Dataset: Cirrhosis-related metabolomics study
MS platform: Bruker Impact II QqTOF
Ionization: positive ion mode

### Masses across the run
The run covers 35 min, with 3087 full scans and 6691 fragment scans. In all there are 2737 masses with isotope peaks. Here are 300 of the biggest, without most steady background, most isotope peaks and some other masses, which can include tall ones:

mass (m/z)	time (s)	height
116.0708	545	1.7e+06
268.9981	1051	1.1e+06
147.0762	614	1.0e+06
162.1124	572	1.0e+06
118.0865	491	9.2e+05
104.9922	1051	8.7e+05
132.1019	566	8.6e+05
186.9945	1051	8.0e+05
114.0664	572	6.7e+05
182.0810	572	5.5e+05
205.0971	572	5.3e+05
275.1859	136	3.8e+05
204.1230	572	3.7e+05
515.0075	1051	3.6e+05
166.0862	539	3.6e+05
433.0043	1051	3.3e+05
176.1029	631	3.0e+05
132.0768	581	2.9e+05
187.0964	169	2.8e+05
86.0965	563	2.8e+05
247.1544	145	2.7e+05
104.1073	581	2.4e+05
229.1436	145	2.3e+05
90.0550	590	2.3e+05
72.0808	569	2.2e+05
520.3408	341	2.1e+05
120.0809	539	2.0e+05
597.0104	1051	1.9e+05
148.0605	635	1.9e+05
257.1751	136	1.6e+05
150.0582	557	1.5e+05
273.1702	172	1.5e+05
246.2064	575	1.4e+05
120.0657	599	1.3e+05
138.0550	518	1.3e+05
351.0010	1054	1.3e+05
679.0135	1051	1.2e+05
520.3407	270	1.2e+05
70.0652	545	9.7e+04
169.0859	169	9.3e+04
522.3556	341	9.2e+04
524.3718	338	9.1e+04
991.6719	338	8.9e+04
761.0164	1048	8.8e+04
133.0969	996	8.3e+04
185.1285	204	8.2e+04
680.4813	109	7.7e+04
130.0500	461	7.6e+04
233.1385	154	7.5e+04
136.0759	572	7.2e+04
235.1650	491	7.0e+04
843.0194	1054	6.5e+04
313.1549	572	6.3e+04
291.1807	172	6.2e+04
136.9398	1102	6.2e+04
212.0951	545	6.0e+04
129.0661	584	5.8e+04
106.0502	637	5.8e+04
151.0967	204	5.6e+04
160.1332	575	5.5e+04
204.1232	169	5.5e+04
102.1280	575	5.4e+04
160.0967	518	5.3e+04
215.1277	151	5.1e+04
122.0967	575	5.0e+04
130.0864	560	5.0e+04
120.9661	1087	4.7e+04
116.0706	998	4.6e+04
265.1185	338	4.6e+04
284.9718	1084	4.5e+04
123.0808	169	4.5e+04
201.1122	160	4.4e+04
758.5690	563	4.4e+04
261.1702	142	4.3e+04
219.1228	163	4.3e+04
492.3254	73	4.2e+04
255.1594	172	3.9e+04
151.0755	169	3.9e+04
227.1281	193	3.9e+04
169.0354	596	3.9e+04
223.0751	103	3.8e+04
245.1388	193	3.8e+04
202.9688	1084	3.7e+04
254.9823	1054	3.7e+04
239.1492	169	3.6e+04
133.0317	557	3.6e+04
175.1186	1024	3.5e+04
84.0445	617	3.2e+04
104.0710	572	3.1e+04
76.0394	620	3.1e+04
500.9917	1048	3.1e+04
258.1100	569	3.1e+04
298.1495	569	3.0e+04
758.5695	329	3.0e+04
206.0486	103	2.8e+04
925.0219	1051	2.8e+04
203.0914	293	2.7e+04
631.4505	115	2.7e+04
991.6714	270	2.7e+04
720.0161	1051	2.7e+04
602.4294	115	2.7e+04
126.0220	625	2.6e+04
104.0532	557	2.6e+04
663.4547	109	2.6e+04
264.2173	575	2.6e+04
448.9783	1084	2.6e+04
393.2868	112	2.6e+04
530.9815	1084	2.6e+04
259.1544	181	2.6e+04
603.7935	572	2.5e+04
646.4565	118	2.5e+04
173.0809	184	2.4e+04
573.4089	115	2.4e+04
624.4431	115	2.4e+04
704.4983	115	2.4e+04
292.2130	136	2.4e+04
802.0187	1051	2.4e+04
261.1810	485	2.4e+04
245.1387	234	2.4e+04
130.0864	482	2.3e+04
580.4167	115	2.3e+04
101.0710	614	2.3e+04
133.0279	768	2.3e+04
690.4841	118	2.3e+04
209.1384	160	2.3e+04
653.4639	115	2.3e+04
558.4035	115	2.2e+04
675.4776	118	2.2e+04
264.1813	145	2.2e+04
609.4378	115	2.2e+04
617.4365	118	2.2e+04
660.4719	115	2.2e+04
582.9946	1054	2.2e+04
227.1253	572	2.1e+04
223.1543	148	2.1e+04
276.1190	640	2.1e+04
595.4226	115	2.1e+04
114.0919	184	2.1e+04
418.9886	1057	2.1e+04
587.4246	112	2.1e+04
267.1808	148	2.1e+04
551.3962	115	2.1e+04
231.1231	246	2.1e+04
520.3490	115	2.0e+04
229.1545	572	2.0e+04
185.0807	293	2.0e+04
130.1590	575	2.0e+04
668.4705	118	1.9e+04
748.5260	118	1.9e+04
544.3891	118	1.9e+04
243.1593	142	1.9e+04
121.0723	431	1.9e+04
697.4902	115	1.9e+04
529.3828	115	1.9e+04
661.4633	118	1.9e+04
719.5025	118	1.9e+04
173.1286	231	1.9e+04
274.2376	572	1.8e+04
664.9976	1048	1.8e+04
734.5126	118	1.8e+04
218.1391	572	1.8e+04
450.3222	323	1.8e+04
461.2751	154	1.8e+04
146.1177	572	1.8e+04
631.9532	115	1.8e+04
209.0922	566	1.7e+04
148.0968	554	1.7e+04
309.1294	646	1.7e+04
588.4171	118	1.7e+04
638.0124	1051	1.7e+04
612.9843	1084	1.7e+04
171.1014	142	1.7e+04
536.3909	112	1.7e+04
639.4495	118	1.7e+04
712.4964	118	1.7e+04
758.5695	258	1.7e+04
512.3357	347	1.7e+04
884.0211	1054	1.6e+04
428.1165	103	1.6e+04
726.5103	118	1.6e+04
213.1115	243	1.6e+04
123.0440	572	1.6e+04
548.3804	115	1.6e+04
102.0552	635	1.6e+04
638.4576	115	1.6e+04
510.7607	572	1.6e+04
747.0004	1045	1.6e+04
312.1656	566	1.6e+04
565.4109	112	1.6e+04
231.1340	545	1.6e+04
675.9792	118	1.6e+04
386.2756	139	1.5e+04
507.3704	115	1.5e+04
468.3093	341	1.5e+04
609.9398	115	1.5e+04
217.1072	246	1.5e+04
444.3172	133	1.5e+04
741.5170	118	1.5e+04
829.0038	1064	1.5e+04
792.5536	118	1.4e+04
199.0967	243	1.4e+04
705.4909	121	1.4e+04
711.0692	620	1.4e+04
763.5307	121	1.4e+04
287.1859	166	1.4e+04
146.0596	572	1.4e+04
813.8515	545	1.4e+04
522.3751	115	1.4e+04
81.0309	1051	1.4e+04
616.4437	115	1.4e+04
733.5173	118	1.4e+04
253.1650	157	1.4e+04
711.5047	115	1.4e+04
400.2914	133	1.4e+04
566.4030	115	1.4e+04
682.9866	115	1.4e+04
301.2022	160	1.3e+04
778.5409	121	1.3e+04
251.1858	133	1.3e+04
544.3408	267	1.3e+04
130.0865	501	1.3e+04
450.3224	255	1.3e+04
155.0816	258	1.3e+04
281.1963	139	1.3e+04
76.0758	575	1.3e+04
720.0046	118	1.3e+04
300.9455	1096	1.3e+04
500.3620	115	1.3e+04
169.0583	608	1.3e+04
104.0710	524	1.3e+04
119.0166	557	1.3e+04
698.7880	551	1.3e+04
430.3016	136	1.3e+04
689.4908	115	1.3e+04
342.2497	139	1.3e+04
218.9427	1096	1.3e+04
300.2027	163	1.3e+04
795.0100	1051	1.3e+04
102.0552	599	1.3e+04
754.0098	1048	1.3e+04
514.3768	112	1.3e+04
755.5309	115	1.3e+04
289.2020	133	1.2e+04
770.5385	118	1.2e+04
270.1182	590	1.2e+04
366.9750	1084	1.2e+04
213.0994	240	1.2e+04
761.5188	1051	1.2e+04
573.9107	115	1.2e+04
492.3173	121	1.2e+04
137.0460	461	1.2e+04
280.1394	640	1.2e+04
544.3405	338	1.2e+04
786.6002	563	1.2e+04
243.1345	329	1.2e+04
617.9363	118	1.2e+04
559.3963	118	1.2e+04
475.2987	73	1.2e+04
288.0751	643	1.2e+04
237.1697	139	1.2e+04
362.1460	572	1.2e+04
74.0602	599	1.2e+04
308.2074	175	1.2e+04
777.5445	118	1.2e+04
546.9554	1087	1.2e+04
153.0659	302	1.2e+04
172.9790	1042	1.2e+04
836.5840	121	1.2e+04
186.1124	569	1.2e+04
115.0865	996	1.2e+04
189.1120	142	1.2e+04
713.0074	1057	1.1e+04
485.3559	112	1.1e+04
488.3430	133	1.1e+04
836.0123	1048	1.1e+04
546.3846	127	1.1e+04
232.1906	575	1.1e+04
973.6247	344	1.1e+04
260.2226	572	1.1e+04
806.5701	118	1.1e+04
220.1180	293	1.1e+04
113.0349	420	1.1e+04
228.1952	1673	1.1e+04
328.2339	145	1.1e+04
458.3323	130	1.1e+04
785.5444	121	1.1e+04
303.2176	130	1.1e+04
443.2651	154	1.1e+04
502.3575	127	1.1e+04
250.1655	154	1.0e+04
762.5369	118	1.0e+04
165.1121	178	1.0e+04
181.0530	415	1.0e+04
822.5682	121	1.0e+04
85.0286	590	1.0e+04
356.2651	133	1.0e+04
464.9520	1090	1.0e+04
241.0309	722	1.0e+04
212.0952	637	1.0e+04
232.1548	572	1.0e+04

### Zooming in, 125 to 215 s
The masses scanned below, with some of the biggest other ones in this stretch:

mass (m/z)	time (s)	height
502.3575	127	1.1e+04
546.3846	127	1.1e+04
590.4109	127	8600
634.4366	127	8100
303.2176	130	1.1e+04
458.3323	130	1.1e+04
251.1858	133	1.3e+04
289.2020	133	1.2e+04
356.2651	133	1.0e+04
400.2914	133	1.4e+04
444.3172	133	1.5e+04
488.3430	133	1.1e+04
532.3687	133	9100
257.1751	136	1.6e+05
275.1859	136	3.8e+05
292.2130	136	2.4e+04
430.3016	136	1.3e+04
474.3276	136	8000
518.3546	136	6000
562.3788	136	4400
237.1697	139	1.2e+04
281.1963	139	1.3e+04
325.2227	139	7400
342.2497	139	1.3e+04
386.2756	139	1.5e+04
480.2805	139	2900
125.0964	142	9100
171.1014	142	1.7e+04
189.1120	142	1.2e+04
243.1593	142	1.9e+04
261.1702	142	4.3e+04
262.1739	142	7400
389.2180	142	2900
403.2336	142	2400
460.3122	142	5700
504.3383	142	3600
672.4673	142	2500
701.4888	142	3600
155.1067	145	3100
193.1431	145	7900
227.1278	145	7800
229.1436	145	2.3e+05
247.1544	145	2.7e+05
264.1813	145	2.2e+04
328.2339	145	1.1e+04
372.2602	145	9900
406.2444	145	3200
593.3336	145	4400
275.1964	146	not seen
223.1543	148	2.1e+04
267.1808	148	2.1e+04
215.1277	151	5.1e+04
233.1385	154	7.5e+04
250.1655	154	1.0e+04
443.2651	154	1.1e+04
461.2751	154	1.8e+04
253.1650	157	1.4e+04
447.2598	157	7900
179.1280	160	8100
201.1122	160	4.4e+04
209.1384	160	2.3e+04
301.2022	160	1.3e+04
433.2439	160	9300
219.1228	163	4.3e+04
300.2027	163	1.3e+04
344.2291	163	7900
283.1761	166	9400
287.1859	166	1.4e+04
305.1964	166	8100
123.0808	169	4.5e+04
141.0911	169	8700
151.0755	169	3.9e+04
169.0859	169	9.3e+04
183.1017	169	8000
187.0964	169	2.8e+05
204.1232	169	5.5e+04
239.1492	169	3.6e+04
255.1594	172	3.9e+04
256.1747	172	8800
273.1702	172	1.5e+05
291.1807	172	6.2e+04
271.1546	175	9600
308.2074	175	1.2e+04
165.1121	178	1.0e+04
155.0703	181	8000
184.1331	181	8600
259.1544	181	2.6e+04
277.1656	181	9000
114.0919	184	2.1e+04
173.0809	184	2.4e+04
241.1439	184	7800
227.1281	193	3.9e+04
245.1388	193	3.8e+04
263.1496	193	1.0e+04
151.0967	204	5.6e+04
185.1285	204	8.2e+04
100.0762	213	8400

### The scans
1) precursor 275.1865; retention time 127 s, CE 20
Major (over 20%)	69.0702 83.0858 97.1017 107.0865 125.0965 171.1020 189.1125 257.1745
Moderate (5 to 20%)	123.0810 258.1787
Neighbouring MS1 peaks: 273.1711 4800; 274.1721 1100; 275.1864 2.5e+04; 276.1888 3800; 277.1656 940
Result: Ion C14H27O5+, likely [M+H]+ of C14H26O5; structure open. Estimated probability 0.98.
Peak formulas, by exact mass:
- 257.1745 C14H25O4+
- 189.1125 C9H17O4+
- 171.1020 C9H15O3+
- 125.0965 C8H13O+
- 123.0810 C8H11O+
- 107.0865 C8H11+
- 97.1017 C7H13+
- 83.0858 C6H11+
- 69.0702 C5H9+

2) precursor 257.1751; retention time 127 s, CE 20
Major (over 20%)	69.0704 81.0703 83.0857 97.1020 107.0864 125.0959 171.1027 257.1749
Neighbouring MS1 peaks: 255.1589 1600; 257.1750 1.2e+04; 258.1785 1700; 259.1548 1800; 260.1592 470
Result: Comes out with scan 1, and together they fit one molecule, C14H26O5, as [M+H]+ there and [M+H-H2O]+ here. So this ion is probably C14H25O4+.
Chance of each structure for C14H24O4 [M+H]+:
- 30% 1,7-dioxacyclohexadecane-8,16-dione, O=C1CCCCCCCC(=O)OCCCCCO1
- 24% 3,3-dimethyl-1,5-dioxacyclotetradecane-6,14-dione, CC1(C)COC(=O)CCCCCCCC(=O)OC1
- 46% something else
Peak formulas, by exact mass:
- 257.1749 precursor
- 171.1027 C9H15O3+
- 125.0959 C8H13O+
- 107.0864 C8H11+
- 97.1020 C7H13+
- 83.0857 C6H11+
- 81.0703 C6H9+
- 69.0704 C5H9+

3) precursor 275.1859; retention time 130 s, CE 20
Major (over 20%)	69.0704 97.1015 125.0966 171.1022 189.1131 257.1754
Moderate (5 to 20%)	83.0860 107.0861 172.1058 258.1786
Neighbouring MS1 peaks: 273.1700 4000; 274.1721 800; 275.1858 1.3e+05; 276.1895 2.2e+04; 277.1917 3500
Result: Ion C14H27O5+, likely [M+H]+ of C14H26O5; structure open. Estimated probability 0.99.
Peak formulas, by exact mass:
- 257.1754 C14H25O4+
- 189.1131 C9H17O4+
- 171.1022 C9H15O3+
- 125.0966 C8H13O+
- 107.0861 C8H11+
- 97.1015 C7H13+
- 83.0860 C6H11+
- 69.0704 C5H9+

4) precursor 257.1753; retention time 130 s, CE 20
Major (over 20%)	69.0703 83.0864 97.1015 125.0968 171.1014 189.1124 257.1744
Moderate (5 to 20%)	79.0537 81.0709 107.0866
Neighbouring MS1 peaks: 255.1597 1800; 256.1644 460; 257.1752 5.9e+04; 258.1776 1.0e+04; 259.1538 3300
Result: Elutes with scan 1, and together they fit one molecule, C14H26O5, as [M+H]+ there and [M+H-H2O]+ here. The ion is then C14H25O4+.
Peak formulas, by exact mass:
- 257.1744 precursor
- 189.1124 C9H17O4+
- 171.1014 C9H15O3+
- 125.0968 C8H13O+
- 107.0866 C8H11+
- 97.1015 C7H13+
- 83.0864 C6H11+
- 81.0709 C6H9+
- 79.0537 C6H7+
- 69.0703 C5H9+

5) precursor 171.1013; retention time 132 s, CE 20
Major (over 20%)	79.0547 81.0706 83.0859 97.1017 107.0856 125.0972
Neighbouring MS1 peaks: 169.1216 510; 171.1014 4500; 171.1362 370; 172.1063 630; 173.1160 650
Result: The ion is C9H15O3+. Estimated probability 1.00.
Peak formulas, by exact mass:
- 125.0972 C8H13O+
- 107.0856 C8H11+
- 97.1017 C7H13+
- 83.0859 C6H11+
- 81.0706 C6H9+
- 79.0547 C6H7+

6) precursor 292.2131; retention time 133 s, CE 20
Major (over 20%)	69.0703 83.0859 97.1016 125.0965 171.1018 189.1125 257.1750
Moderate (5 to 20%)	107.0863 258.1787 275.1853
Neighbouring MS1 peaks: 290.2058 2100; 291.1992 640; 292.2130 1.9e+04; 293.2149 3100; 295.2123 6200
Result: Appears at about the same time as scan 1, and together they fit one molecule, C14H26O5, as [M+H]+ there and [M+NH4]+ here. Tentatively neopentyl glycol azelate, CC(C)(CO)COC(=O)CCCCCCCC(=O)O (C14H26O5, [M+NH4]+). Estimated probability 0.54.
Chance of each structure for C14H26O5 [M+NH4]+:
- 54% neopentyl glycol azelate, CC(C)(CO)COC(=O)CCCCCCCC(=O)O
- 4% 9-(5-hydroxypentoxy)-9-oxononanoic acid, O=C(O)CCCCCCCC(=O)OCCCCCO
- 42% something else
Peak formulas, by exact mass:
- 275.1853 C14H27O5+
- 257.1750 C14H25O4+
- 189.1125 C9H17O4+
- 125.0965 C8H13O+
- 107.0863 C8H11+
- 97.1016 C7H13+
- 83.0859 C6H11+
- 69.0703 C5H9+

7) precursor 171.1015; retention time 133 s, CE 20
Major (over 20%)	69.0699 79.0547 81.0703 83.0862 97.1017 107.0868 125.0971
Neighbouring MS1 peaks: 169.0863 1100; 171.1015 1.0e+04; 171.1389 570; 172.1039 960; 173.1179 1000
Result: The ion is C9H15O3+. Estimated probability 1.00.
Peak formulas, by exact mass:
- 125.0971 C8H13O+
- 107.0868 C8H11+
- 97.1017 C7H13+
- 83.0862 C6H11+
- 81.0703 C6H9+
- 79.0547 C6H7+
- 69.0699 C5H9+

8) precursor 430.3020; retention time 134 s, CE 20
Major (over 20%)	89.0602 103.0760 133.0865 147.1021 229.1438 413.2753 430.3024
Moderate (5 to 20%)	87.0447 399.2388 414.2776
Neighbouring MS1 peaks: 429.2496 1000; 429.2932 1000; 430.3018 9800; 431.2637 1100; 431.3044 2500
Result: Ion C19H44NO9+, likely [M+NH4]+ of C19H40O9; structure open. Estimated probability 0.89. Class: Organooxygen compounds.
Peak formulas, by exact mass:
- 430.3024 precursor
- 413.2753 C19H41O9+
- 229.1438 C12H21O4+
- 147.1021 C7H15O3+
- 133.0865 C6H13O3+
- 103.0760 C5H11O2+
- 89.0602 C4H9O2+
- 87.0447 C4H7O2+

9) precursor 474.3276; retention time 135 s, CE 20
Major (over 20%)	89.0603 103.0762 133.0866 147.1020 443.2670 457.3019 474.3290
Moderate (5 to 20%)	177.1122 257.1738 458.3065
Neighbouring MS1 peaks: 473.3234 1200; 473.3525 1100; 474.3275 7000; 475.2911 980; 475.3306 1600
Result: Ion C21H48NO10+, likely [M+NH4]+ of C21H44O10; structure open. Estimated probability 0.88.
Peak formulas, by exact mass:
- 474.3290 precursor
- 457.3019 C21H45O10+
- 257.1738 C14H25O4+
- 177.1122 C8H17O4+
- 147.1020 C7H15O3+
- 133.0866 C6H13O3+
- 103.0762 C5H11O2+
- 89.0603 C4H9O2+

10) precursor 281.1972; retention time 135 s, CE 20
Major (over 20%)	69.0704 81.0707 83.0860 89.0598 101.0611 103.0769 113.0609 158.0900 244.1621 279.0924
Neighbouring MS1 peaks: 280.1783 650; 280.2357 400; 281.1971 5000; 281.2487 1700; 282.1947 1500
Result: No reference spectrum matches. Candidate ion formulas, none certain: C13H29O6+ 0.20. Small ions: 103.0769 C5H11O2+, 89.0598 C4H9O2+, 83.0860 C6H11+, 81.0707 C6H9+, 69.0704 C5H9+. Often a marker: 89.0598 (polyethylene glycol unit); isomers are possible.

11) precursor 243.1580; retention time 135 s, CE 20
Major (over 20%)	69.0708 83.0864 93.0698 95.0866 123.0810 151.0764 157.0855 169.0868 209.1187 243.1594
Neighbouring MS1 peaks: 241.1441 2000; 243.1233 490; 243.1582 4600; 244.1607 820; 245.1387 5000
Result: Ion C13H23O4+, likely [M+H]+ of C13H22O4; structure open. This scan alone may not settle the call. Estimated probability 0.71.
Peak formulas, by exact mass:
- 243.1594 precursor
- 209.1187 C12H17O3+
- 169.0868 C9H13O3+
- 157.0855 C8H13O3+
- 123.0810 C8H11O+
- 95.0866 C7H11+
- 93.0698 C7H9+
- 83.0864 C6H11+
- 69.0708 C5H9+

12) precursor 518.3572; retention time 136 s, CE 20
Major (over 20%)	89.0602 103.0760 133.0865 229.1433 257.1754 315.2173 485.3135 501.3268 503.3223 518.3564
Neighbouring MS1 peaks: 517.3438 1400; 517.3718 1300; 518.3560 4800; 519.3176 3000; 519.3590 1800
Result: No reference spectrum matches. No confident formula. Small ions: 89.0602 C4H9O2+. Often a marker: 89.0602 (polyethylene glycol unit); isomers are possible.

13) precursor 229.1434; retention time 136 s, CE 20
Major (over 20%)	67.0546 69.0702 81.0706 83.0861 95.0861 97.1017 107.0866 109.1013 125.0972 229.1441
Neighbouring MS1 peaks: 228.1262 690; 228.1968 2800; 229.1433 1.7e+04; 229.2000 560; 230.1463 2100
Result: The ion is C12H21O4+. Estimated probability 0.98.
Peak formulas, by exact mass:
- 229.1441 precursor
- 125.0972 C8H13O+
- 109.1013 C8H13+
- 107.0866 C8H11+
- 97.1017 C7H13+
- 95.0861 C7H11+
- 83.0861 C6H11+
- 81.0706 C6H9+
- 69.0702 C5H9+
- 67.0546 C5H7+

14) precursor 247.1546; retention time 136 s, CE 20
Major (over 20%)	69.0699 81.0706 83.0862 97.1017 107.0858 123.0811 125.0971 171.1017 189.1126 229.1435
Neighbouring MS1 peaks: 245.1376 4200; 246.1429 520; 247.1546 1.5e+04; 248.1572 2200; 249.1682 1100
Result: Ion C12H23O5+, likely [M+H]+ of C12H22O5; structure open. Estimated probability 0.96.
Chance of each structure for C12H22O5 [M+H]+:
- 49% 9-(3-hydroxypropoxy)-9-oxononanoic acid, O=C(O)CCCCCCCC(=O)OCCCO
- 15% 9-(2-hydroxypropoxy)-9-oxononanoic acid, CC(O)COC(=O)CCCCCCCC(=O)O
- 4% 9-(1-hydroxypropan-2-yloxy)-9-oxononanoic acid, CC(CO)OC(=O)CCCCCCCC(=O)O
- 32% something else
Peak formulas, by exact mass:
- 229.1435 C12H21O4+
- 189.1126 C9H17O4+
- 171.1017 C9H15O3+
- 125.0971 C8H13O+
- 123.0811 C8H11O+
- 107.0858 C8H11+
- 97.1017 C7H13+
- 83.0862 C6H11+
- 81.0706 C6H9+
- 69.0699 C5H9+

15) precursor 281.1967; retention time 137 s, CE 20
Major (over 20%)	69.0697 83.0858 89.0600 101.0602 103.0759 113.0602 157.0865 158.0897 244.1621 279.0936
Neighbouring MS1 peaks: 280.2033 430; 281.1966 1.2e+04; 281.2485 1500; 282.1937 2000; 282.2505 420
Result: Ion C13H29O6+, likely [M+H]+ of C13H28O6; structure open. Estimated probability 0.85. Class: Organooxygen compounds. This ion alone may not settle the call.
Peak formulas, by exact mass:
- 113.0602 C6H9O2+
- 103.0759 C5H11O2+
- 101.0602 C5H9O2+
- 89.0600 C4H9O2+
- 83.0858 C6H11+
- 69.0697 C5H9+

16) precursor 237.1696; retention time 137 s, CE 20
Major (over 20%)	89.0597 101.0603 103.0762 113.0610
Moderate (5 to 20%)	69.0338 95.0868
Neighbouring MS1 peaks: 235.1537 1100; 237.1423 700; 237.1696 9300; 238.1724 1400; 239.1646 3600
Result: Best ion formula, uncertain: C11H25O5+. Estimated probability 0.53.
Peak formulas, by exact mass:
- 113.0610 C6H9O2+
- 103.0762 C5H11O2+
- 101.0603 C5H9O2+
- 95.0868 C7H11+
- 89.0597 C4H9O2+
- 69.0338 C4H5O+

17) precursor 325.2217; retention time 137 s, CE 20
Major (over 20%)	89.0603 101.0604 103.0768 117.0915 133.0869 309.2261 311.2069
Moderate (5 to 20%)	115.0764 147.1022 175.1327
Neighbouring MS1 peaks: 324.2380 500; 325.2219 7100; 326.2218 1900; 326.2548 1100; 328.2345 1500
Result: Ion C15H33O7+, likely [M+H]+ of C15H32O7; structure open. Estimated probability 0.79.
Peak formulas, by exact mass:
- 311.2069 C14H31O7+
- 175.1327 C9H19O3+
- 147.1022 C7H15O3+
- 133.0869 C6H13O3+
- 117.0915 C6H13O2+
- 115.0764 C6H11O2+
- 103.0768 C5H11O2+
- 101.0604 C5H9O2+
- 89.0603 C4H9O2+

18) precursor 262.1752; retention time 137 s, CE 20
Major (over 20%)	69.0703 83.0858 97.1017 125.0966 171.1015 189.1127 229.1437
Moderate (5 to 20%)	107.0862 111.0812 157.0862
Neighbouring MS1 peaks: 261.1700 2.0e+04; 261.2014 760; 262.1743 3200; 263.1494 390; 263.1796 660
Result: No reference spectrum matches. Candidate ion formulas, none certain: C11H24N3O4+ 0.64. The first would be C11H23N3O4 as [M+H]+. Under C11H24N3O4+: fragments: 189.1127 C9H17O4+, 171.1015 C9H15O3+, 157.0862 C8H13O3+, 125.0966 C8H13O+, 111.0812 C7H11O+, 107.0862 C8H11+, 97.1017 C7H13+, 83.0858 C6H11+, 69.0703 C5H9+.

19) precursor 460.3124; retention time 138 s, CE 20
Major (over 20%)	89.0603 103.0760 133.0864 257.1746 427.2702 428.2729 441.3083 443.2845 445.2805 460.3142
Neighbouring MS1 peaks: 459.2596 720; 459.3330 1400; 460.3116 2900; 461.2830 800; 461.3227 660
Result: Best ion formula, uncertain: C20H46NO10+. Some main peaks are unassigned, so the spectrum may be mixed.

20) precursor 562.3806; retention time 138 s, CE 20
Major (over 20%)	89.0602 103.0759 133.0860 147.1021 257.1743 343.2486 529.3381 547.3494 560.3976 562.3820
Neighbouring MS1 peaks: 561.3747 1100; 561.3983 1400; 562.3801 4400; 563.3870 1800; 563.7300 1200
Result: Ion C25H56NO12+, likely [M+NH4]+ of C25H52O12; structure open. This scan alone may not settle the call. Estimated probability 0.92.
Chance of each structure for C25H52O12 [M+NH4]+:
- 5% CC(C)OCCOCCOCCOCCOCCOCCOCCOCCOCCOCCOCCO
- 4% CCOCCOCCOCCOCCOCCOCCOCCOCCOCCOCCOCCOC
- 4% CC(COCCOCCOCCOCCOCCO)OCC(C)OCC(C)OCCOCCOCCO (in silico)
- 87% something else
Peak formulas, by exact mass:
- 562.3820 precursor
- 257.1743 C14H25O4+
- 147.1021 C7H15O3+
- 133.0860 C6H13O3+
- 103.0759 C5H11O2+
- 89.0602 C4H9O2+

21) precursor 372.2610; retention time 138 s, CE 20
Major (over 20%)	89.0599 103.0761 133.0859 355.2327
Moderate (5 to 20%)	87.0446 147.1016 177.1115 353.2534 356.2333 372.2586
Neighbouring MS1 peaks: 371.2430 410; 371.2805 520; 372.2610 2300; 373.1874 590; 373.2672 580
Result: Ion C16H38NO8+, likely [M+NH4]+ of C16H34O8; structure open. Estimated probability 0.98.
Peak formulas, by exact mass:
- 372.2586 precursor
- 355.2327 C16H35O8+
- 177.1115 C8H17O4+
- 147.1016 C7H15O3+
- 133.0859 C6H13O3+
- 103.0761 C5H11O2+
- 89.0599 C4H9O2+
- 87.0446 C4H7O2+

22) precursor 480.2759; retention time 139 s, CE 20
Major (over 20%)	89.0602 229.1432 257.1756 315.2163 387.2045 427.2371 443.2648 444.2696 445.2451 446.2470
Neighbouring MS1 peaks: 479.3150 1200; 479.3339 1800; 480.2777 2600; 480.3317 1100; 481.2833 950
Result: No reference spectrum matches. No confident formula. Small ions: 89.0602 C4H9O2+. Often a marker: 89.0602 (polyethylene glycol unit); isomers are possible. The spectrum may be mixed.

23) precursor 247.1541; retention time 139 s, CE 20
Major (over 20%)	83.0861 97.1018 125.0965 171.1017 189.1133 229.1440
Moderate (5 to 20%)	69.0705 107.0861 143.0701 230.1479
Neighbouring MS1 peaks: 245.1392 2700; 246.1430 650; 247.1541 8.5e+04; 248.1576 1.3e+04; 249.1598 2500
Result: Ion C12H23O5+, likely [M+H]+ of C12H22O5; structure open. Estimated probability 0.96. Class: Hydroxy acids and derivatives.
Chance of each structure for C12H22O5 [M+H]+:
- 49% 9-(3-hydroxypropoxy)-9-oxononanoic acid, O=C(O)CCCCCCCC(=O)OCCCO
- 15% 9-(2-hydroxypropoxy)-9-oxononanoic acid, CC(O)COC(=O)CCCCCCCC(=O)O
- 4% 9-(1-hydroxypropan-2-yloxy)-9-oxononanoic acid, CC(CO)OC(=O)CCCCCCCC(=O)O
- 32% something else
Peak formulas, by exact mass:
- 229.1440 C12H21O4+
- 189.1133 C9H17O4+
- 171.1017 C9H15O3+
- 143.0701 C7H11O3+
- 125.0965 C8H13O+
- 107.0861 C8H11+
- 97.1018 C7H13+
- 83.0861 C6H11+
- 69.0705 C5H9+

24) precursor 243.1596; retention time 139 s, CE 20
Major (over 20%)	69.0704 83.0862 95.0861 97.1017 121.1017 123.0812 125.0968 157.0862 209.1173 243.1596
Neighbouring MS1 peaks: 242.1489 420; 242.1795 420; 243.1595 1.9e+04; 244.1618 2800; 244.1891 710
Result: Ion C13H23O4+, likely [M+H]+ of C13H22O4; structure open. This scan alone may not settle the call. Estimated probability 0.71.
Peak formulas, by exact mass:
- 243.1596 precursor
- 209.1173 C12H17O3+
- 157.0862 C8H13O3+
- 125.0968 C8H13O+
- 123.0812 C8H11O+
- 121.1017 C9H13+
- 97.1017 C7H13+
- 95.0861 C7H11+
- 83.0862 C6H11+
- 69.0704 C5H9+

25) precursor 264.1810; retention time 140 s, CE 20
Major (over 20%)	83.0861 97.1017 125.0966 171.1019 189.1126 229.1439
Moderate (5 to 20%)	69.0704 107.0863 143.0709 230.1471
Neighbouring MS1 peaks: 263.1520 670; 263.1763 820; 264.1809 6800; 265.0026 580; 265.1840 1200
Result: Elutes with scan 14, and the two masses fit one molecule, C12H22O5, as [M+H]+ there and [M+NH4]+ here. [M+NH4]+ of C12H22O5; a weak lead is 9-(3-hydroxypropoxy)-9-oxononanoic acid, O=C(O)CCCCCCCC(=O)OCCCO or something close to it. Estimated probability 0.52.
Chance of each structure for C12H22O5 [M+NH4]+:
- 31% 9-(3-hydroxypropoxy)-9-oxononanoic acid, O=C(O)CCCCCCCC(=O)OCCCO
- 19% 9-(2-hydroxypropoxy)-9-oxononanoic acid, CC(O)COC(=O)CCCCCCCC(=O)O
- 50% something else
Peak formulas, by exact mass:
- 229.1439 C12H21O4+
- 189.1126 C9H17O4+
- 171.1019 C9H15O3+
- 143.0709 C7H11O3+
- 125.0966 C8H13O+
- 107.0863 C8H11+
- 97.1017 C7H13+
- 83.0861 C6H11+
- 69.0704 C5H9+

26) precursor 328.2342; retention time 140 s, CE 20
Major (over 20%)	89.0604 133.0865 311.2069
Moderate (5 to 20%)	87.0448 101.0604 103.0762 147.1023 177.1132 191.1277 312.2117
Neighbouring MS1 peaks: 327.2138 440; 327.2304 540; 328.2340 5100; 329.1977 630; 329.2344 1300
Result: Ion C14H34NO7+, likely [M+NH4]+ of C14H30O7; structure open. Estimated probability 0.98. Class: Organooxygen compounds.
Chance of each structure for C14H30O7 [M+NH4]+:
- 10% OCCCOCCOCCOCCOCCOCCCO
- 5% OCCCOCCCOCCOCCOCCOCCO (in silico)
- 4% CC(O)COC(C)COCCOCCOCCOCCO (in silico)
- 81% something else
Peak formulas, by exact mass:
- 311.2069 C14H31O7+
- 177.1132 C8H17O4+
- 147.1023 C7H15O3+
- 133.0865 C6H13O3+
- 103.0762 C5H11O2+
- 101.0604 C5H9O2+
- 89.0604 C4H9O2+
- 87.0448 C4H7O2+

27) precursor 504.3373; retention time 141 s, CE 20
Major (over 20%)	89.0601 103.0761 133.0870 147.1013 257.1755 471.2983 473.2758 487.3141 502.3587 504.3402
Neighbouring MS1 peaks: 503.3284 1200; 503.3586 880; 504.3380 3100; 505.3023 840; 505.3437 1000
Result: Best ion formula, uncertain: C22H50NO11+. The call may need more than this one scan. Estimated probability 0.75.
Peak formulas, by exact mass:
- 504.3402 precursor
- 487.3141 C22H47O11+
- 257.1755 C14H25O4+
- 147.1013 C7H15O3+
- 133.0870 C6H13O3+
- 103.0761 C5H11O2+
- 89.0601 C4H9O2+

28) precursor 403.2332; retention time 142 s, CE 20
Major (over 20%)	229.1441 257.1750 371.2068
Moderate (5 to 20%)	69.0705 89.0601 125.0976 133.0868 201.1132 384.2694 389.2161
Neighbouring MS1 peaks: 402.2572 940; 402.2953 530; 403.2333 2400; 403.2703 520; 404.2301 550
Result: Best ion formula, uncertain: C20H35O8+. Estimated probability 0.54.
Chance of each structure for C20H34O8 [M+H]+:
- 12% CC(C)(COC(=O)CCCCCCCC(=O)O)COC(=O)CCCCC(=O)O (in silico)
- 88% something else
Peak formulas, by exact mass:
- 389.2161 C19H33O8+
- 371.2068 C19H31O7+
- 257.1750 C14H25O4+
- 229.1441 C12H21O4+
- 201.1132 C10H17O4+
- 133.0868 C6H13O3+
- 125.0976 C8H13O+
- 89.0601 C4H9O2+
- 69.0705 C5H9+

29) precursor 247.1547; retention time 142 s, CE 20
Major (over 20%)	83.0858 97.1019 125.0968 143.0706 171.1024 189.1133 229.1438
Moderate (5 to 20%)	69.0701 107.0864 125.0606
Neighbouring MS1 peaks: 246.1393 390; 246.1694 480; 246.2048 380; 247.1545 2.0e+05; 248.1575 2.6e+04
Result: Appears at about the same time as scan 25, and together they fit one molecule, C12H22O5, as [M+NH4]+ there and [M+H]+ here. Tentatively 9-(3-hydroxypropoxy)-9-oxononanoic acid, O=C(O)CCCCCCCC(=O)OCCCO (C12H22O5, [M+H]+). Estimated probability 0.66.
Chance of each structure for C12H22O5 [M+H]+:
- 66% 9-(3-hydroxypropoxy)-9-oxononanoic acid, O=C(O)CCCCCCCC(=O)OCCCO
- 5% 9-(2-hydroxypropoxy)-9-oxononanoic acid, CC(O)COC(=O)CCCCCCCC(=O)O
- 29% something else
Peak formulas, by exact mass:
- 229.1438 C12H21O4+
- 189.1133 C9H17O4+
- 171.1024 C9H15O3+
- 143.0706 C7H11O3+
- 125.0968 C8H13O+
- 125.0606 C7H9O2+
- 107.0864 C8H11+
- 97.1019 C7H13+
- 83.0858 C6H11+
- 69.0701 C5H9+

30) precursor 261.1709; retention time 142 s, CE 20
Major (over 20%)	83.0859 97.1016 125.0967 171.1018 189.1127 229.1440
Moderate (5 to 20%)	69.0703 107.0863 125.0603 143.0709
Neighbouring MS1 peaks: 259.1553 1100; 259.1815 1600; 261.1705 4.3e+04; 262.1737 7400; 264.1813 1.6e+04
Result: Ion C13H25O5+, likely [M+H]+ of C13H24O5; structure open. Estimated probability 0.90.
Chance of each structure for C13H24O5 [M+H]+:
- 19% 9-(4-hydroxybutoxy)-9-oxononanoic acid, O=C(O)CCCCCCCC(=O)OCCCCO
- 11% COCCCOC(=O)CCCCCCCC(=O)O (in silico)
- 4% 9-(3-hydroxybutoxy)-9-oxononanoic acid, CC(O)CCOC(=O)CCCCCCCC(=O)O
- 66% something else
Peak formulas, by exact mass:
- 229.1440 C12H21O4+
- 189.1127 C9H17O4+
- 171.1018 C9H15O3+
- 143.0709 C7H11O3+
- 125.0967 C8H13O+
- 125.0603 C7H9O2+
- 107.0863 C8H11+
- 97.1016 C7H13+
- 83.0859 C6H11+
- 69.0703 C5H9+

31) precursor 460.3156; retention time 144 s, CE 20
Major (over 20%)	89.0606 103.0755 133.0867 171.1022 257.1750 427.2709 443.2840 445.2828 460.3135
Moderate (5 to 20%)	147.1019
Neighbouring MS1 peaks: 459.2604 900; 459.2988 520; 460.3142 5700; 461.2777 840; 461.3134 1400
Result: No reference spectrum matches. No confident formula. Small ions: 89.0606 C4H9O2+. Often a marker: 89.0606 (polyethylene glycol unit); isomers are possible.

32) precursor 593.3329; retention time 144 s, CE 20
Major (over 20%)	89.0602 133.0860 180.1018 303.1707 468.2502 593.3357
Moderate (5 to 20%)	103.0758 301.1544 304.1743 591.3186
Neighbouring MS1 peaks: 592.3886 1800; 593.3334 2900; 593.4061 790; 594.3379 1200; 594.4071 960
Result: Ion C33H45N4O6+, likely [M+H]+ of C33H44N4O6; structure open. Estimated probability 0.89. Class: Tetrapyrroles and derivatives. The spectrum may be mixed.
Chance of each structure for C33H44N4O6 [M+H]+:
- 47% Urobilinogen, CCC1=C(C)C(Cc2[nH]c(Cc3[nH]c(CC4NC(=O)C(C)=C4CC)c(C)c3CCC(=O)O)c(CCC(=O)O)c2C)NC1=O
- 4% CCC1=C(C)C(Cc2[nH]c(Cc3[nH]c(CC4NC(=O)C(CC)=C4C)c(C)c3CCC(=O)O)c(CCC(=O)O)c2C)NC1=O
- 49% something else
Peak formulas, by exact mass:
- 593.3357 precursor
- 468.2502 C26H34N3O5+
- 303.1707 C17H23N2O3+
- 301.1544 C17H21N2O3+
- 180.1018 C10H14NO2+
- 103.0758 C5H11O2+

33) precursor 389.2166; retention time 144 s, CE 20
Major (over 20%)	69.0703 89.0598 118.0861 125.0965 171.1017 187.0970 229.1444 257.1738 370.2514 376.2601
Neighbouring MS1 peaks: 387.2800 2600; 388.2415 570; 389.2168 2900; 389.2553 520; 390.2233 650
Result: Comes out with scan 28, which has this ion among its fragments, so it may be a piece broken off in the ion source. Going by this scan only: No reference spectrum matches. No confident formula. Precursor loses C5H8O4 to 257.1738. Small ions: 118.0861 C5H12NO2+, 89.0598 C4H9O2+, 69.0703 C5H9+. Often a marker: 89.0598 (polyethylene glycol unit); isomers are possible.

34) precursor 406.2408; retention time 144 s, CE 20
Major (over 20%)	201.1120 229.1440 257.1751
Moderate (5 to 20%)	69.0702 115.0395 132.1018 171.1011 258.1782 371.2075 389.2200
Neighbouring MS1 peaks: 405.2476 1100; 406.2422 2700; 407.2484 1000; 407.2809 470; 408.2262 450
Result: Best ion formula, uncertain: C19H36NO8+. Estimated probability 0.59.
Chance of each structure for C19H32O8 [M+NH4]+:
- 20% CC(C)(COC(=O)CCCCCCCC(=O)O)COC(=O)CCCC(=O)O (in silico)
- 80% something else
Peak formulas, by exact mass:
- 389.2200 C19H33O8+
- 371.2075 C19H31O7+
- 257.1751 C14H25O4+
- 229.1440 C12H21O4+
- 201.1120 C10H17O4+
- 171.1011 C9H15O3+
- 115.0395 C5H7O3+
- 69.0702 C5H9+

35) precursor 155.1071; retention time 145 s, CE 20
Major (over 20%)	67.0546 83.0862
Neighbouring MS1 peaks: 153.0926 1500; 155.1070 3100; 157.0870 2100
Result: The ion is C9H15O2+. Estimated probability 0.98.
Peak formulas, by exact mass:
- 83.0862 C6H11+
- 67.0546 C5H7+

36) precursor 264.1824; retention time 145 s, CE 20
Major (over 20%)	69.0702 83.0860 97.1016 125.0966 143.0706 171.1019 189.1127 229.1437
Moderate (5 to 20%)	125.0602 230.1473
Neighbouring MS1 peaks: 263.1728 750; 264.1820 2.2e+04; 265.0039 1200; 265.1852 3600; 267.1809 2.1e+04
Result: Elutes with scan 14, and the two masses fit one molecule, C12H22O5, as [M+H]+ there and [M+NH4]+ here. [M+NH4]+ of C12H22O5; a weak lead is 9-(3-hydroxypropoxy)-9-oxononanoic acid, O=C(O)CCCCCCCC(=O)OCCCO or something close to it. Estimated probability 0.52.
Chance of each structure for C12H22O5 [M+NH4]+:
- 31% 9-(3-hydroxypropoxy)-9-oxononanoic acid, O=C(O)CCCCCCCC(=O)OCCCO
- 19% 9-(2-hydroxypropoxy)-9-oxononanoic acid, CC(O)COC(=O)CCCCCCCC(=O)O
- 50% something else
Peak formulas, by exact mass:
- 229.1437 C12H21O4+
- 189.1127 C9H17O4+
- 171.1019 C9H15O3+
- 143.0706 C7H11O3+
- 125.0966 C8H13O+
- 125.0602 C7H9O2+
- 97.1016 C7H13+
- 83.0860 C6H11+
- 69.0702 C5H9+

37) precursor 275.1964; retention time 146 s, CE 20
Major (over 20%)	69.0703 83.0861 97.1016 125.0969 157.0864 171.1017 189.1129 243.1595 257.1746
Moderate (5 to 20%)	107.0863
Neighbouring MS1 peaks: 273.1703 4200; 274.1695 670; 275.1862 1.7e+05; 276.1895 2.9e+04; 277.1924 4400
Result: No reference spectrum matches. Candidate ion formulas, none certain: C13H27N2O4+ 0.29. Small ions: 97.1016 C7H13+, 83.0861 C6H11+, 69.0703 C5H9+.

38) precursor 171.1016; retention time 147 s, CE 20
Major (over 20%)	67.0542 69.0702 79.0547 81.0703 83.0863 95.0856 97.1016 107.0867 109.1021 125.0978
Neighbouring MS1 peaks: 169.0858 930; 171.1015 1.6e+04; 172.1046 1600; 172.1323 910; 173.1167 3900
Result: Elutes with scan 25, whose fragments include this mass, so it may be a piece broken off in the ion source. Without that clue: The ion is C9H15O3+. Estimated probability 1.00.
Peak formulas, by exact mass:
- 109.1021 C8H13+
- 107.0867 C8H11+
- 97.1016 C7H13+
- 95.0856 C7H11+
- 83.0863 C6H11+
- 81.0703 C6H9+
- 79.0547 C6H7+
- 69.0702 C5H9+
- 67.0542 C5H7+

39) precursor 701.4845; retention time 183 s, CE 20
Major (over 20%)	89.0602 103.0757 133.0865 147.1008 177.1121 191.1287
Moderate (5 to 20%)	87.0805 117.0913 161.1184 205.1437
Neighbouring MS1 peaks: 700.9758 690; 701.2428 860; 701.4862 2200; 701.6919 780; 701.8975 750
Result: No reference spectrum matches. Candidate ion formulas, none certain: C38H69O11+ 0.41. Small ions: 161.1184 C8H17O3+, 89.0602 C4H9O2+. Often a marker: 89.0602 (polyethylene glycol unit); isomers are possible. The spectrum may be mixed.

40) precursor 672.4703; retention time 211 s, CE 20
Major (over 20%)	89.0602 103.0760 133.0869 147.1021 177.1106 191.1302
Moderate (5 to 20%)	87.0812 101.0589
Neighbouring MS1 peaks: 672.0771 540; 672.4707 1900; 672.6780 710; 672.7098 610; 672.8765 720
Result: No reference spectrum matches. No confident formula. Small ions: 133.0869 C6H13O3+, 89.0602 C4H9O2+. Often a marker: 133.0869 (polyethylene glycol unit), 89.0602 (polyethylene glycol unit); isomers are possible. The spectrum may be mixed.

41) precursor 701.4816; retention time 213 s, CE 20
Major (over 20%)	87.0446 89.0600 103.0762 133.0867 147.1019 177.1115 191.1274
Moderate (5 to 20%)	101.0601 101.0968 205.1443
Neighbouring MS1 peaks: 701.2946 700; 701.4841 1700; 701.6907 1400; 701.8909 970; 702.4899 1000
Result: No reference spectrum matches. Candidate ion formulas, none certain: C38H69O11+ 0.32. Small ions: 89.0600 C4H9O2+, 87.0446 C4H7O2+. Often a marker: 89.0600 (polyethylene glycol unit); isomers are possible. The spectrum may be mixed.

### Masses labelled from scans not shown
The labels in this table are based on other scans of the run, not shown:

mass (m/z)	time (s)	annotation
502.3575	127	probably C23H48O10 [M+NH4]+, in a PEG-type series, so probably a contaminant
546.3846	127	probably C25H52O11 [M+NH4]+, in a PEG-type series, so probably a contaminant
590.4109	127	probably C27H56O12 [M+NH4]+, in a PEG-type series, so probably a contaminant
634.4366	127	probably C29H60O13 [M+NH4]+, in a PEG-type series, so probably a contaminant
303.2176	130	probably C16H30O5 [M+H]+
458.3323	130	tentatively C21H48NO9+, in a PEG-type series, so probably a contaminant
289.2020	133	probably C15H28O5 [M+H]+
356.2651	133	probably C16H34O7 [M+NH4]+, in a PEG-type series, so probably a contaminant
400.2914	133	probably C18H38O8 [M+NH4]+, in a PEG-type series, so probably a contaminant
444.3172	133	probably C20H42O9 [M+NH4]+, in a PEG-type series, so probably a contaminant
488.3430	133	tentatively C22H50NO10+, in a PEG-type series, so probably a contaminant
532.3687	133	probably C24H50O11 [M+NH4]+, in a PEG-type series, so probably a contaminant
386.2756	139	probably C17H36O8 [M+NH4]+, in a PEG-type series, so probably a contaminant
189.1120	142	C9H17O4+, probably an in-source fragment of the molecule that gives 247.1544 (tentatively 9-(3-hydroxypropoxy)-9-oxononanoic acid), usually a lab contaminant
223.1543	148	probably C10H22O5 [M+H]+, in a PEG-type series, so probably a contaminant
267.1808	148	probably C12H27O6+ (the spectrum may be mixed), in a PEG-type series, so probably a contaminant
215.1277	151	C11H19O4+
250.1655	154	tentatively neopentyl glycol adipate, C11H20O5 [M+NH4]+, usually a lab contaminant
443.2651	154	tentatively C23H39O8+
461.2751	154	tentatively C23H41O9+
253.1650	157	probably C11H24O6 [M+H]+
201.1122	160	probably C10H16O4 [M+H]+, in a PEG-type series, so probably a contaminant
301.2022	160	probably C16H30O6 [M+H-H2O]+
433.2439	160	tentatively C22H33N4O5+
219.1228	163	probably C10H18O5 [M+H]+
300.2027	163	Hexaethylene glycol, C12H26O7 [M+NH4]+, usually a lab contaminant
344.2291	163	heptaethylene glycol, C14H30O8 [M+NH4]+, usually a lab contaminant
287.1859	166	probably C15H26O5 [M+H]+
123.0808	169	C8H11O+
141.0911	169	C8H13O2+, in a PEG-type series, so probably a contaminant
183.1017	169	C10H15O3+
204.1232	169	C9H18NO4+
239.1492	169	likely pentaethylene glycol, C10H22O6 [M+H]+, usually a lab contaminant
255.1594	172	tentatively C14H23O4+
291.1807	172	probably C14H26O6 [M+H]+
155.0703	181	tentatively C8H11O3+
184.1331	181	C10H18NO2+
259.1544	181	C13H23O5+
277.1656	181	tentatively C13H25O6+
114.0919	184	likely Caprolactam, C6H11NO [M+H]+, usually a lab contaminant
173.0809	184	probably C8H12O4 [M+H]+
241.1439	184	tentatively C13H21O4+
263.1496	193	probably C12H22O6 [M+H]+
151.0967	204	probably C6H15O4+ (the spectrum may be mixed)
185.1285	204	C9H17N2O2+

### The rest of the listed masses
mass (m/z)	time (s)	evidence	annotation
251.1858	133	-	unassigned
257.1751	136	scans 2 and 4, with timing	probably [M+H-H2O]+ of the molecule that gives 292.2130 (tentatively neopentyl glycol azelate), usually a lab contaminant
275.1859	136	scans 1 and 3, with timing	probably [M+H]+ of the molecule that gives 292.2130 (tentatively neopentyl glycol azelate), usually a lab contaminant
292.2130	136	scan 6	tentatively neopentyl glycol azelate, C14H26O5 [M+NH4]+, usually a lab contaminant
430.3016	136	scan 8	probably C19H40O9 [M+NH4]+, in a PEG-type series, so probably a contaminant
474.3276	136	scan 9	probably C21H44O10 [M+NH4]+, in a PEG-type series, so probably a contaminant
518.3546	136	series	likely a PEG-type polymer or detergent, in a series 44.026 Da apart in neutral mass
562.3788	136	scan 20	probably C25H52O12 [M+NH4]+, in a PEG-type series, so probably a contaminant
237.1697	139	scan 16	tentatively C11H25O5+, in a PEG-type series, so probably a contaminant
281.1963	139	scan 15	probably C13H28O6 [M+H]+, in a PEG-type series, so probably a contaminant
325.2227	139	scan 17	probably C15H32O7 [M+H]+, in a PEG-type series, so probably a contaminant
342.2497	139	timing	probably [M+NH4]+ of the molecule that gives 325.2227 (C15H32O7), in a PEG-type series, so probably a contaminant
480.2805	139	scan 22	unassigned
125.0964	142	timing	probably an in-source fragment of the molecule that gives 247.1544 (tentatively 9-(3-hydroxypropoxy)-9-oxononanoic acid), usually a lab contaminant
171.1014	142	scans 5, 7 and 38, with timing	C9H15O3+, probably an in-source fragment of the molecule that gives 247.1544 (tentatively 9-(3-hydroxypropoxy)-9-oxononanoic acid), usually a lab contaminant
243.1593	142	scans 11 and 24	probably C13H22O4 [M+H]+
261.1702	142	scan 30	probably C13H24O5 [M+H]+
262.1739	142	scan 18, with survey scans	probably an isotope peak of 261.1702
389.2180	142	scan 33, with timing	probably an in-source fragment of the molecule that gives 406.2444 (tentatively C19H36NO8+)
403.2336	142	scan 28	tentatively C20H35O8+
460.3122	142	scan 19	tentatively C20H46NO10+ (the spectrum may be mixed), in a PEG-type series, so probably a contaminant
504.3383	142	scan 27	tentatively C22H50NO11+, in a PEG-type series, so probably a contaminant
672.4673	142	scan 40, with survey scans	probably an isotope peak of 671.9665
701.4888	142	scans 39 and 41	unassigned
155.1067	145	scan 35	C9H15O2+
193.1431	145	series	likely a PEG-type polymer or detergent, in a series 44.026 Da apart in neutral mass
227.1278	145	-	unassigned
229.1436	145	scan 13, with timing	probably [M+H-H2O]+ of the molecule that gives 247.1544 (tentatively 9-(3-hydroxypropoxy)-9-oxononanoic acid), usually a lab contaminant
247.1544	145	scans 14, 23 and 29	tentatively 9-(3-hydroxypropoxy)-9-oxononanoic acid, C12H22O5 [M+H]+, usually a lab contaminant
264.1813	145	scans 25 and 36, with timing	probably [M+NH4]+ of the molecule that gives 247.1544 (tentatively 9-(3-hydroxypropoxy)-9-oxononanoic acid), usually a lab contaminant
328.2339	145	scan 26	probably C14H30O7 [M+NH4]+, in a PEG-type series, so probably a contaminant
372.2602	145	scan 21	probably C16H34O8 [M+NH4]+, in a PEG-type series, so probably a contaminant
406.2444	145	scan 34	tentatively C19H36NO8+
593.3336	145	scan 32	probably C33H44N4O6 [M+H]+ (the spectrum may be mixed)
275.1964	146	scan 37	unassigned
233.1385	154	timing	probably [M+H]+ of the molecule that gives 250.1655 (tentatively neopentyl glycol adipate), usually a lab contaminant
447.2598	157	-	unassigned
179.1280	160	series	likely a PEG-type polymer or detergent, in a series 44.026 Da apart in neutral mass
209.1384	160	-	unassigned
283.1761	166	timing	probably [M+H]+ of the molecule that gives 300.2027 (Hexaethylene glycol), usually a lab contaminant
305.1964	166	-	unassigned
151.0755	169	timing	probably [M+H-2H2O]+ of the molecule that gives 204.1232 (C9H14O4)
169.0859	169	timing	probably [M+H-H2O]+ of the molecule that gives 204.1232 (C9H14O4)
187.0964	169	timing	probably [M+H]+ of the molecule that gives 204.1232 (C9H14O4)
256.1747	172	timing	probably [M+NH4]+ of the molecule that gives 239.1492 (likely pentaethylene glycol), usually a lab contaminant
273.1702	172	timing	probably [M+H-H2O]+ of the molecule that gives 291.1807 (C14H26O6)
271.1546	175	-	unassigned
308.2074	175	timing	probably [M+NH4]+ of the molecule that gives 291.1807 (C14H26O6)
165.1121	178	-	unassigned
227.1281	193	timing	probably [M+H-2H2O]+ of the molecule that gives 263.1496 (C12H22O6)
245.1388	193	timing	probably [M+H-H2O]+ of the molecule that gives 263.1496 (C12H22O6)
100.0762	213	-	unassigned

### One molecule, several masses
- At 136 s, 3 masses probably come from one molecule, tentatively neopentyl glycol azelate (C14H26O5), usually a lab contaminant: 292.2130 [M+NH4]+, 275.1859 [M+H]+ and 257.1751 [M+H-H2O]+.
- At 139 s, 2 masses probably come from one molecule, C15H32O7, in a PEG-type series, so probably a contaminant: 325.2227 [M+H]+ and 342.2497 [M+NH4]+.
- At 145 s, 6 masses probably come from one molecule, tentatively 9-(3-hydroxypropoxy)-9-oxononanoic acid (C12H22O5), usually a lab contaminant: 247.1544 [M+H]+, 264.1813 [M+NH4]+, 229.1436 [M+H-H2O]+, 125.0964 fragment, 171.1014 fragment and 189.1120 fragment.
- At 154 s, 2 masses probably come from one molecule, tentatively neopentyl glycol adipate (C11H20O5), usually a lab contaminant: 250.1655 [M+NH4]+ and 233.1385 [M+H]+.
- At 163 s, 2 masses probably come from one molecule, Hexaethylene glycol (C12H26O7), usually a lab contaminant: 300.2027 [M+NH4]+ and 283.1761 [M+H]+.
- At 169 s, 2 masses probably come from one molecule, likely pentaethylene glycol (C10H22O6), usually a lab contaminant: 239.1492 [M+H]+ and 256.1747 [M+NH4]+.
- At 169 s, 4 masses probably come from one molecule, C9H14O4: 204.1232 [M+NH4]+, 187.0964 [M+H]+, 169.0859 [M+H-H2O]+ and 151.0755 [M+H-2H2O]+.
- At 172 s, 3 masses probably come from one molecule, C14H26O6: 291.1807 [M+H]+, 308.2074 [M+NH4]+ and 273.1702 [M+H-H2O]+.
- At 193 s, 3 masses probably come from one molecule, C12H22O6: 263.1496 [M+H]+, 245.1388 [M+H-H2O]+ and 227.1281 [M+H-2H2O]+.